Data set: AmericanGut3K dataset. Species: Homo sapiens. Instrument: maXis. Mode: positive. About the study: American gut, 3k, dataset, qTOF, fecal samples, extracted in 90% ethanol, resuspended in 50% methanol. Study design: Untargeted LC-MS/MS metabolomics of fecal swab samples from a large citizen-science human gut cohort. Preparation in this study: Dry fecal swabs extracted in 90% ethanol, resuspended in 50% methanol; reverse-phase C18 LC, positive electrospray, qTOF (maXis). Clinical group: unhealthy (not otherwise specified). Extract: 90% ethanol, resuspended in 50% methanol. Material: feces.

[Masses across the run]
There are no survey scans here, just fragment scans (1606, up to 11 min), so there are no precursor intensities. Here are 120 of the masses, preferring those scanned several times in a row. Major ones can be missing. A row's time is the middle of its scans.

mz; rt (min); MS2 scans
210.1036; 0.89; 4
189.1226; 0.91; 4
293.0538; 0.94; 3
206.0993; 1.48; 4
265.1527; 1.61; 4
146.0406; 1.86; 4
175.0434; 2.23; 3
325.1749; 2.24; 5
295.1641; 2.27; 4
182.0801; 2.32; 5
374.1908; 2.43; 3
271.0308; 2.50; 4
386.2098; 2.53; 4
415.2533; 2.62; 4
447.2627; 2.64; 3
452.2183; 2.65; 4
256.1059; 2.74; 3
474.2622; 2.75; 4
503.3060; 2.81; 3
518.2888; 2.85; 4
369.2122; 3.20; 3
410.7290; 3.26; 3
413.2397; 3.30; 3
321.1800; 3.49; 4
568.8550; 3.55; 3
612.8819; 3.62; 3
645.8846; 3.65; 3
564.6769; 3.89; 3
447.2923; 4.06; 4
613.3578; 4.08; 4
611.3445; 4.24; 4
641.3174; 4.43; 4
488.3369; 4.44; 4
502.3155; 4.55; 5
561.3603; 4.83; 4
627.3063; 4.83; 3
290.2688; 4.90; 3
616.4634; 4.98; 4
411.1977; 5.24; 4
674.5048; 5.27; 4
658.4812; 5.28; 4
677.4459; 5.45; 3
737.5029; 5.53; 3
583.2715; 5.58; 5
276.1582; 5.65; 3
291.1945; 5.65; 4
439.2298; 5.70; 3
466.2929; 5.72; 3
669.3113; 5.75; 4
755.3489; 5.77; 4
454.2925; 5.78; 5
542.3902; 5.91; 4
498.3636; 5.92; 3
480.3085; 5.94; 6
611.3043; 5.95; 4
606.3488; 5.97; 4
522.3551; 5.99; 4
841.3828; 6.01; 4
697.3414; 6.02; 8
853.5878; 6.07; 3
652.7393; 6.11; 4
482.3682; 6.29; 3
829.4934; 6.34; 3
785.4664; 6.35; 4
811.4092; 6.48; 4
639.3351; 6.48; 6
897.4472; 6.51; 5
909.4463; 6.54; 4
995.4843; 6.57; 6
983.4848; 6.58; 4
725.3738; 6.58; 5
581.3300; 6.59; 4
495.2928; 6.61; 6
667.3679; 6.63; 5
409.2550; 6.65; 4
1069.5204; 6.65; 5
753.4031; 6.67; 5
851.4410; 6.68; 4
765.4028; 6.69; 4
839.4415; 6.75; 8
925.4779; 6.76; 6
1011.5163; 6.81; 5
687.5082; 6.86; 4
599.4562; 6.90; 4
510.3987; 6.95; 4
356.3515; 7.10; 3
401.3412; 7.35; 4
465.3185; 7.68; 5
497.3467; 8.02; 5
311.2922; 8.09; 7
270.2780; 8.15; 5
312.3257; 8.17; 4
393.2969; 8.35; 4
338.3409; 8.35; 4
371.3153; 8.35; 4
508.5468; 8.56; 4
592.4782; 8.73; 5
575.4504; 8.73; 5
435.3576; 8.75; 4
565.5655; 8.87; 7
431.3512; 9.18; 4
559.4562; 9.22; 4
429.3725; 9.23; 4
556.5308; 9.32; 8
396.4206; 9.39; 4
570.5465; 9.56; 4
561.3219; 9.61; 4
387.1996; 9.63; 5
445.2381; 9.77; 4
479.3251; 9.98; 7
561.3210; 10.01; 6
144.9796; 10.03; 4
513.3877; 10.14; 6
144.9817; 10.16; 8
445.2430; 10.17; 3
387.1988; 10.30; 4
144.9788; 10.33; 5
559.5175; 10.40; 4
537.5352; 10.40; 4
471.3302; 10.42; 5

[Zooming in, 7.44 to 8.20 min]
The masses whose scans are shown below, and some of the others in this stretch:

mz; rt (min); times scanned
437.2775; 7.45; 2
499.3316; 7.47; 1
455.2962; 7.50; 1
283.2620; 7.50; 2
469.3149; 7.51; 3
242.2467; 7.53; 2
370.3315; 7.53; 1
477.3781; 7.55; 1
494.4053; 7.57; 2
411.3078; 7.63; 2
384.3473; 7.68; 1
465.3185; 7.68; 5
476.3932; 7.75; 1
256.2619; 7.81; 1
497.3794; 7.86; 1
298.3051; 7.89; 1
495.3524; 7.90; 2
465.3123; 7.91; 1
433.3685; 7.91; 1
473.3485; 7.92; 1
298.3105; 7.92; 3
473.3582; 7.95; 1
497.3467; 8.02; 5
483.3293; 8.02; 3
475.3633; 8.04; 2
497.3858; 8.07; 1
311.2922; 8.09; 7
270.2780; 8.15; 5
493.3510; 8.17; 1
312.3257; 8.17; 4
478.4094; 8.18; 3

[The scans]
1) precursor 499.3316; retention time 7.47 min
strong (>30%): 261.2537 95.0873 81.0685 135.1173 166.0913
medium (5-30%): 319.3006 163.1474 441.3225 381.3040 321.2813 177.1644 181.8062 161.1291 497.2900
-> By mass alone: 163.1474 C12H19+, 135.1173 C10H15+.

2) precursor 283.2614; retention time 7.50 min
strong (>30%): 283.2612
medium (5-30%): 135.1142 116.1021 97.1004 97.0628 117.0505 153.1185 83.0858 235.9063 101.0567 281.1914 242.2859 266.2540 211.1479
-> Best ion formula, uncertain: C18H35O2+. This scan alone may not settle the call.

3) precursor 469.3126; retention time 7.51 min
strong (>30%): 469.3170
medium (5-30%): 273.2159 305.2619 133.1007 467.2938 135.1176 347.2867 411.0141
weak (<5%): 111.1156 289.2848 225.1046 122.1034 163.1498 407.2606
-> Best ion formula, uncertain: C26H45O7+. This scan alone may not settle the call.

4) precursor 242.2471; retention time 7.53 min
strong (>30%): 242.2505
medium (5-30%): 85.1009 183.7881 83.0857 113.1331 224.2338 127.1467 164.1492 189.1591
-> Ion formula C15H32NO+; adduct and structure open.

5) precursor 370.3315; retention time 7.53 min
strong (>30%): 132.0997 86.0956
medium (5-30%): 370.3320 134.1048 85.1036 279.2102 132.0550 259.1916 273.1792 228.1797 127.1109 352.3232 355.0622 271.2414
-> Ion formula C22H44NO3+; adduct and structure open. This scan alone may not settle the call. Some main peaks are unassigned, so the spectrum may be mixed.

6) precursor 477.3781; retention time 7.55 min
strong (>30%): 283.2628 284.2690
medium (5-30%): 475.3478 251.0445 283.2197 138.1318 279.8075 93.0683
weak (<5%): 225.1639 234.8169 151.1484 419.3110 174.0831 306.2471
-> [M+H]+ of C26H52O7; a weak lead is CCCCCCCCCCCCCCCC(=O)OCCOCCOCCOCCOCCO or something close to it. Class: Fatty Acyls. This scan alone may not settle the call.
Assigned peaks:
283.2628: C18H35O2+
225.1639: C17H21+
151.1484: C11H19+

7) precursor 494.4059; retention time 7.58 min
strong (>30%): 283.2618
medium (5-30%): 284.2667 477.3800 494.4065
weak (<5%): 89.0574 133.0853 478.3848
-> Appears at about the same time as scan 6, and together they fit one molecule, C26H52O7, as [M+H]+ there and [M+NH4]+ here. That would make the ion C26H56NO7+.

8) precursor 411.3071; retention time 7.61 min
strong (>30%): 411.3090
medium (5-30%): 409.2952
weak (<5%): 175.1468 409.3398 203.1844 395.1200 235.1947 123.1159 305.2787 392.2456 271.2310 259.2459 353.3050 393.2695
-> Best ion formula, uncertain: C22H44NaO5+. Another ion of the same compound would help confirm this.

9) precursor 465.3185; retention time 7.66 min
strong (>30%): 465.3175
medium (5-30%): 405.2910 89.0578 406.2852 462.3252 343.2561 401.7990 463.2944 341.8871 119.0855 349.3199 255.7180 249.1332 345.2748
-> Best ion formula, uncertain: C27H45O6+. This scan alone may not settle the call.

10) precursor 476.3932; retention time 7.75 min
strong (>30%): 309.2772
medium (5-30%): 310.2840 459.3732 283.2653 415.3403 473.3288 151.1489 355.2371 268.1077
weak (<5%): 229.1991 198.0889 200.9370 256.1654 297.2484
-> Ion C26H54NO6+, likely [M+NH4]+ of C26H50O6; structure open. Some main peaks are unassigned, so the spectrum may be mixed.

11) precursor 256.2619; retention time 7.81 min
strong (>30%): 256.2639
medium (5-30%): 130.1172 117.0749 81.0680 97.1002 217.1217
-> Best ion formula, uncertain: C16H34NO+. This scan alone may not settle the call.

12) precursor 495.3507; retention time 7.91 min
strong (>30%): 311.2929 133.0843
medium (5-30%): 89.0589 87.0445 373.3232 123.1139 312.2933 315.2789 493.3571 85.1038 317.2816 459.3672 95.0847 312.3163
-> By mass alone: 95.0847 C7H11+, 89.0589 C4H9O2+, 87.0445 C4H7O2+. Possible markers: 89.0589 (polyethylene glycol unit).

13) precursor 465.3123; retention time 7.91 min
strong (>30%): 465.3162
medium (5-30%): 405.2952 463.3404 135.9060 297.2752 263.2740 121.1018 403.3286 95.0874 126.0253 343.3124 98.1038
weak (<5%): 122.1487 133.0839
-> By mass alone: 121.1018 C9H13+.

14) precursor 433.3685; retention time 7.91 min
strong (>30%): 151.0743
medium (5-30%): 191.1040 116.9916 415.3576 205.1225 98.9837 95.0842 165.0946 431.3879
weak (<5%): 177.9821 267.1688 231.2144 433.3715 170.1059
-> Best ion formula, uncertain: C28H49O3+. Class: Prenol lipids.
Assigned peaks:
433.3715: C28H49O3+ precursor
415.3576: C28H47O2+ (H2O lost)
205.1225: C13H17O2+
151.0743: C9H11O2+
Structure candidates for C28H48O3 [M+H]+, most likely first:
13'-Hydroxy-gamma-tocopherol, Cc1c(O)cc2c(c1C)OC(C)(CCCC(C)CCCC(C)CCCC(C)CO)CC2: 9%
Cc1c(C)c2c(c(C)c1O)CCC(O)(CCCC(C)CCCC(C)CCCC(C)C)O2: 5%
Cc1c(C)c2c(c(C)c1O)CCC(C)(OCCC(C)CCCC(C)CCCC(C)C)O2: 4%
none of these: 82%

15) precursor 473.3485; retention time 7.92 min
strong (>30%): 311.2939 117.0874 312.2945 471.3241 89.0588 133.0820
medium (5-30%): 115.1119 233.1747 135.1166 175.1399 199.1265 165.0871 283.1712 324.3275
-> Best ion formula, uncertain: C26H49O7+. This scan alone may not settle the call. Some main peaks are unassigned, so the spectrum may be mixed.

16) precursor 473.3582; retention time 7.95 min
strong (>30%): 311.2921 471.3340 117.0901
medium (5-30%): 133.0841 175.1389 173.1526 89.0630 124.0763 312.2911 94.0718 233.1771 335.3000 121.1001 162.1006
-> By mass alone: 124.0763 C7H10NO+, 121.1001 C9H13+.

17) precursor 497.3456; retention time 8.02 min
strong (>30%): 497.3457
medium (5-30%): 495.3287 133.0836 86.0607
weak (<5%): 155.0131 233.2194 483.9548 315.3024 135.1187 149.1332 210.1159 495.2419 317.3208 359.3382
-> Best ion formula, uncertain: C28H49O7+. This scan alone may not settle the call.

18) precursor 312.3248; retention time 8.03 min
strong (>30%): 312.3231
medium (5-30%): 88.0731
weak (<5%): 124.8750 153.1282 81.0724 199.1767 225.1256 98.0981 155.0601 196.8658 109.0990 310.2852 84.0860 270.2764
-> Best ion formula, uncertain: C20H42NO+. This scan alone may not settle the call.

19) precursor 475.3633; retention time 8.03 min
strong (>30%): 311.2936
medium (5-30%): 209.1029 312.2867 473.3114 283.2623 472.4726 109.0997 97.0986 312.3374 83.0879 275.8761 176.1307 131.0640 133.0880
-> Best ion formula, uncertain: C26H51O7+.
Assigned peaks:
311.2936: C20H39O2+
283.2623: C18H35O2+
209.1029: C8H17O6+
Structure candidates for C26H50O7 [M+H]+, most likely first:
2-[2-[2-(2-octadecanoyloxyethoxy)ethoxy]ethoxy]acetic acid, CCCCCCCCCCCCCCCCCC(=O)OCCOCCOCCOCC(=O)O: 18%
CCCCCCCCCCCCCCCC(CC(=O)OCC)OC1OC(C)C(O)C(O)C1O: 8%
bhos#36, CC1OC(OCCCCCCCCCCCCCCCCCC(O)CC(=O)O)C(O)CC1O: 6%
none of these: 68%

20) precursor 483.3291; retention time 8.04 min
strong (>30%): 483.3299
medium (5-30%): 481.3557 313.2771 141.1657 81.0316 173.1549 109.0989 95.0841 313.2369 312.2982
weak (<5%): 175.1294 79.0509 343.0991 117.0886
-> Best ion formula, uncertain: C25H48NaO7+. Another ion of the same compound would help confirm this.

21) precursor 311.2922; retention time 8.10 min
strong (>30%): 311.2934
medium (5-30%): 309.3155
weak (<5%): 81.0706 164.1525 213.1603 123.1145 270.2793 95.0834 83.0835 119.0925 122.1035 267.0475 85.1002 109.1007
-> Ion formula C20H39O2+; adduct and structure open. This scan alone may not settle the call.

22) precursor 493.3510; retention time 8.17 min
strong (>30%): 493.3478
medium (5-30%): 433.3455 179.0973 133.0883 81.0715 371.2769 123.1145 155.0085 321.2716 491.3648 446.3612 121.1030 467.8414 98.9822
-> Best ion formula, uncertain: C27H50NaO6+. This scan alone may not settle the call.

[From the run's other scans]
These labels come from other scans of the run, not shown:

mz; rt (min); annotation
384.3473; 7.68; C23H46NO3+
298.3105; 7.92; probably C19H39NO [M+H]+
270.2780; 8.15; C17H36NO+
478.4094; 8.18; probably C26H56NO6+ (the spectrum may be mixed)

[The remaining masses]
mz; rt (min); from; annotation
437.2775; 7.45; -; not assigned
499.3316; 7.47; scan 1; not assigned
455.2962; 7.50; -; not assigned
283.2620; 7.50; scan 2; tentatively C18H35O2+
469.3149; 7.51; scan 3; tentatively C26H45O7+
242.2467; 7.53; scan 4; probably C15H32NO+
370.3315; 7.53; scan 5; probably C22H44NO3+ (the spectrum may be mixed)
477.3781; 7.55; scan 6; tentatively CCCCCCCCCCCCCCCC(=O)OCCOCCOCCOCCOCCO or an isomer, C26H52O7 [M+H]+, usually a lab contaminant
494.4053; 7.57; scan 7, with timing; probably [M+NH4]+ of the molecule that gives 477.3781 (tentatively CCCCCCCCCCCCCCCC(=O)OCCOCCOCCOCCOCCO or an isomer), usually a lab contaminant
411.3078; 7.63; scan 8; tentatively C22H44NaO5+
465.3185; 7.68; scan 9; tentatively C27H45O6+
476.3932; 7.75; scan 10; probably C26H50O6 [M+NH4]+ (the spectrum may be mixed)
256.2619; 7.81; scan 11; tentatively C16H34NO+
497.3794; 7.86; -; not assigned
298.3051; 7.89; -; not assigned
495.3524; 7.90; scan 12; not assigned
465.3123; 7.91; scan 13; not assigned
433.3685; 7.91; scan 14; tentatively C28H49O3+
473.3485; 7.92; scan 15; tentatively C26H49O7+ (the spectrum may be mixed)
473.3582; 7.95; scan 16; not assigned
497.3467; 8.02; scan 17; tentatively C28H49O7+
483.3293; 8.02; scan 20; tentatively C25H48NaO7+
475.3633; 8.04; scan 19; tentatively C26H51O7+
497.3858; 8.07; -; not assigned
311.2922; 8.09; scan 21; probably C20H39O2+
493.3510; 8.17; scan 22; tentatively C27H50NaO6+
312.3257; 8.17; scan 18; tentatively C20H42NO+

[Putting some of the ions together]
- At 7.55 min, 2 masses probably come from one molecule, tentatively CCCCCCCCCCCCCCCC(=O)OCCOCCOCCOCCOCCO or an isomer (C26H52O7), usually a lab contaminant: 477.3781 [M+H]+ and 494.4053 [M+NH4]+.